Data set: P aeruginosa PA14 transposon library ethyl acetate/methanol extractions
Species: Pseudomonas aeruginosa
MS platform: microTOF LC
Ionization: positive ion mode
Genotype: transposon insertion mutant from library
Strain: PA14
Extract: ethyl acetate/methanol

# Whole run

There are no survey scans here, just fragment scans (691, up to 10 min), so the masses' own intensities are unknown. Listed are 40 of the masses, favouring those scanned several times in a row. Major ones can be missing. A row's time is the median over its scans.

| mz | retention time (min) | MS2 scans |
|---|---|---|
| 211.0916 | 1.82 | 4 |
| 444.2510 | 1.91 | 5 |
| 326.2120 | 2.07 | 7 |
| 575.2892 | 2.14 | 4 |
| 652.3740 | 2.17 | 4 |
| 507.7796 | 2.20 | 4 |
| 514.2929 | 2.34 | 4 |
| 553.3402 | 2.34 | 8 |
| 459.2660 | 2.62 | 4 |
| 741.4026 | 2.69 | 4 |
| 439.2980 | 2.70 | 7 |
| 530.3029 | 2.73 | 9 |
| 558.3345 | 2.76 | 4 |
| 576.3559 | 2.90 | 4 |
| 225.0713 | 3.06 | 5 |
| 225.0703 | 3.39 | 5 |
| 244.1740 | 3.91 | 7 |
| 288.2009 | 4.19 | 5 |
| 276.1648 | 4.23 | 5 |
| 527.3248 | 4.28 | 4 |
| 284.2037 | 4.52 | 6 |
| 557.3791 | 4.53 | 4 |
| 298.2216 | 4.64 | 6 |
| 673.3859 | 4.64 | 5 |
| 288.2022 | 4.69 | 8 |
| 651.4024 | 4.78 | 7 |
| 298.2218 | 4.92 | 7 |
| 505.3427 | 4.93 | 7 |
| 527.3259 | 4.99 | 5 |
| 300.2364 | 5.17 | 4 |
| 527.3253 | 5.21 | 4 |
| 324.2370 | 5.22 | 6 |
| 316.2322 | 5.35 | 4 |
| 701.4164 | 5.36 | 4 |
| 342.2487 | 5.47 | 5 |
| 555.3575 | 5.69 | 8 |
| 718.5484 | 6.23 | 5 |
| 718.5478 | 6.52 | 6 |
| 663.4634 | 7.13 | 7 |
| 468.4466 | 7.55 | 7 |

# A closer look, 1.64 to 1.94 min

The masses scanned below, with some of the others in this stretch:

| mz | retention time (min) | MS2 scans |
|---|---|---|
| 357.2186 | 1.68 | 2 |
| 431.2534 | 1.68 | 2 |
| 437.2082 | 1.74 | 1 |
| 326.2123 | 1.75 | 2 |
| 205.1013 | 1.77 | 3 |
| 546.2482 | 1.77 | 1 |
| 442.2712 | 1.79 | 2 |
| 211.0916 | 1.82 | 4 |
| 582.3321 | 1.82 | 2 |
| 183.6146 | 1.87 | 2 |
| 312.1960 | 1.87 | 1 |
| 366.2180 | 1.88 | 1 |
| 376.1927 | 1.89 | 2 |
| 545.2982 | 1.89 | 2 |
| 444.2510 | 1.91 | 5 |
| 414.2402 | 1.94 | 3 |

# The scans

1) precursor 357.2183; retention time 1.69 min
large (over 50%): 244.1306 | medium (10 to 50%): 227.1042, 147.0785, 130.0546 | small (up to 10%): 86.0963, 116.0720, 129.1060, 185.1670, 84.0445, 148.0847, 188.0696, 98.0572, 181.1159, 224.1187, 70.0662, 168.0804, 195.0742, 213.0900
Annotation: Tentatively Ile-Pro-Gln, CCC(C)C(N)C(=O)N1CCCC1C(=O)NC(CCC(N)=O)C(=O)O or a related isomer (C16H28N4O5, [M+H]+). (p = 0.52).
Candidates for C16H28N4O5 [M+H]+, with the chance of each:
- Ile-Pro-Gln, CCC(C)C(N)C(=O)N1CCCC1C(=O)NC(CCC(N)=O)C(=O)O (0.38)
- Leu-Pro-Gln, CC(C)CC(N)C(=O)N1CCCC1C(=O)NC(CCC(N)=O)C(=O)O (0.20)
- not listed (0.42)
Assigned peaks:
- m/z 84.0445 C4H6NO+
- m/z 86.0963 C5H12N+
- m/z 116.0720 C5H10NO2+
- m/z 185.1670 C10H21N2O+

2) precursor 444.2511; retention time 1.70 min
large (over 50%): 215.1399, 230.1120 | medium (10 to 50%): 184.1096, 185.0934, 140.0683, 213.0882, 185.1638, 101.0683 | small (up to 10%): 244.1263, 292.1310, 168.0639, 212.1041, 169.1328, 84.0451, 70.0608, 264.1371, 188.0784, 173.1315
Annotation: Ion formula probably C19H34N5O7+. A better scan would help confirm this. (p = 0.70).
Assigned peaks:
- m/z 84.0451 C4H6NO+
- m/z 169.1328 C9H17N2O+
- m/z 173.1315 C13H17+
- m/z 185.0934 C8H13N2O3+
- m/z 185.1638 C10H21N2O+
- m/z 188.0784 C5H10N5O3+
- m/z 212.1041 C9H14N3O3+
- m/z 213.0882 C9H13N2O4+
- m/z 215.1399 C10H19N2O3+

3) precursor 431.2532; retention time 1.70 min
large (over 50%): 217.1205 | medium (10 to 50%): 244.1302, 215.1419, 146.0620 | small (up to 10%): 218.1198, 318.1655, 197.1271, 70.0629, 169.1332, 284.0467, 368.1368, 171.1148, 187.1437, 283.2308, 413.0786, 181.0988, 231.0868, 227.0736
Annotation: Ion C19H35N4O7+, likely [M+H]+ of C19H34N4O7; structure open. A better scan would help confirm this. (p = 0.85).
Assigned peaks:
- m/z 169.1332 C9H17N2O+
- m/z 181.0988 C9H13N2O2+
- m/z 187.1437 C9H19N2O2+
- m/z 197.1271 C10H17N2O2+
- m/z 215.1419 C15H19O+
- m/z 218.1198 C13H16NO2+
- m/z 244.1302 C10H18N3O4+
- m/z 318.1655 C13H24N3O6+

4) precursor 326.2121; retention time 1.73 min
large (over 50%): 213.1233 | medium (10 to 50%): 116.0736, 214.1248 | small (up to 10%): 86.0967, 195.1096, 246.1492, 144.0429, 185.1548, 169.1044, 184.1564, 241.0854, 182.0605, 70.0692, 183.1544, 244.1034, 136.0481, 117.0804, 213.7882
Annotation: Ion formula probably C16H28N3O4+. A better scan would help confirm this. (p = 0.74).
Candidates for C16H27N3O4 [M+H]+, with the chance of each:
- Ile-Pro-Pro, CCC(C)C(N)C(=O)N1CCCC1C(=O)N1CCCC1C(=O)O (0.19)
- Leu-Pro-Pro, CC(C)CC(N)C(=O)N1CCCC1C(=O)N1CCCC1C(=O)O (0.18)
- Pro-Ile-Pro, CCC(C)C(NC(=O)C1CCCN1)C(=O)N1CCCC1C(=O)O (0.03)
- not listed (0.60)
Assigned peaks:
- m/z 86.0967 C5H12N+
- m/z 144.0429 C9H6NO+
- m/z 185.1548 C11H21O2+
- m/z 213.1233 C10H17N2O3+
- m/z 246.1492 C15H20NO2+

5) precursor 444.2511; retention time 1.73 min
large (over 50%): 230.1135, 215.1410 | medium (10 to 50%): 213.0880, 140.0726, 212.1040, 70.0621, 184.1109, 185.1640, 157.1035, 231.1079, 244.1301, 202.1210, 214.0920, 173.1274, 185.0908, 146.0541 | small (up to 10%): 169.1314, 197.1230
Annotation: Ion C19H34N5O7+, likely [M+H]+ of C19H33N5O7; structure open. A better scan would help confirm this. (p = 0.77).
Assigned peaks:
- m/z 146.0541 C4H8N3O3+
- m/z 173.1274 C8H17N2O2+
- m/z 184.1109 C13H14N+
- m/z 185.0908 C8H13N2O3+
- m/z 185.1640 C10H21N2O+
- m/z 197.1230 C5H17N4O4+
- m/z 212.1040 C9H14N3O3+
- m/z 213.0880 C9H13N2O4+
- m/z 230.1135 C9H16N3O4+
- m/z 231.1079 C8H15N4O4+
- m/z 244.1301 C10H18N3O4+

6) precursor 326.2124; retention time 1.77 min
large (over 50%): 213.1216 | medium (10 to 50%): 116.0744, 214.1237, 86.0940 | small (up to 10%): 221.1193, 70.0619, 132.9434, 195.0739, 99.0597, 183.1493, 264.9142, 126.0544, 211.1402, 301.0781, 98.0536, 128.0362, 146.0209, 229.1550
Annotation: Ion formula probably C21H28NO2+. A better scan would help confirm this. Some main peaks are unassigned, so the spectrum may be mixed.

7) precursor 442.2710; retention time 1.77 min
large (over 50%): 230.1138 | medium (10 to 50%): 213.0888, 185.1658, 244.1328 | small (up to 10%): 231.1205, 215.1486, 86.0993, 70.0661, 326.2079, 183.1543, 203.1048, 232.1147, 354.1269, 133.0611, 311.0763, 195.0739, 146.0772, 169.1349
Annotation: Ion C20H36N5O6+, likely [M+H]+ of C20H35N5O6; structure open. (p = 0.81).
Candidates for C20H35N5O6 [M+H]+, with the chance of each:
- CCC(C)C(N)C(=O)NC(C(=O)N1CCCC1C(=O)NC(CC(N)=O)C(=O)O)C(C)C (in silico) (0.06)
- CC(C)CC(N)C(=O)NC(C(=O)N1CCCC1C(=O)NC(CC(N)=O)C(=O)O)C(C)C (in silico) (0.04)
- not listed (0.90)
Assigned peaks:
- m/z 70.0661 C4H8N+
- m/z 133.0611 C4H9N2O3+
- m/z 185.1658 C10H21N2O+
- m/z 215.1486 C9H19N4O2+
- m/z 230.1138 C9H16N3O4+
- m/z 231.1205 C11H19O5+
- m/z 232.1147 C17H14N+
- m/z 326.2079 C16H28N3O4+

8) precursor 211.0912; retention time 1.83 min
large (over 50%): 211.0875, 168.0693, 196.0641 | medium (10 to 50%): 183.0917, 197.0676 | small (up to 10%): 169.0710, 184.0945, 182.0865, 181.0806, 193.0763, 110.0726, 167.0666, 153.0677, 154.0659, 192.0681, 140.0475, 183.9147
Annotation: Ion formula probably C10H15N2OS+. Another ion of the same compound would help confirm this.

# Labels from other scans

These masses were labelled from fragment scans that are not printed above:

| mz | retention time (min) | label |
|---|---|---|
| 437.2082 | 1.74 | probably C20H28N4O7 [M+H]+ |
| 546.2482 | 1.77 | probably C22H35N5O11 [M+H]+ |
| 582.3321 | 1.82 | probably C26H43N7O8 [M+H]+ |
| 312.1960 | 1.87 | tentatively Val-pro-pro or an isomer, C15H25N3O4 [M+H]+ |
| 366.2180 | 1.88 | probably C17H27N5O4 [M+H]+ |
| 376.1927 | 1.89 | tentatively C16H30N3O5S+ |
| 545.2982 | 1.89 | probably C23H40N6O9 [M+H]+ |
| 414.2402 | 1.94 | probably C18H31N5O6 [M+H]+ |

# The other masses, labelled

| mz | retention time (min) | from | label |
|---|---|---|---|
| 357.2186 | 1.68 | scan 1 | tentatively Ile-Pro-Gln or an isomer, C16H28N4O5 [M+H]+ |
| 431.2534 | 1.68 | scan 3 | probably C19H34N4O7 [M+H]+ |
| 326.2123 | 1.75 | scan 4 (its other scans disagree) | tentatively C16H28N3O4+ |
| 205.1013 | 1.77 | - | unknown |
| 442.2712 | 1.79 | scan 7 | probably C20H35N5O6 [M+H]+ |
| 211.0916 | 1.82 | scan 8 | tentatively C10H15N2OS+ |
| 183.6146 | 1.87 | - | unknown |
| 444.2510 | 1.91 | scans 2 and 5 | probably C19H33N5O7 [M+H]+ |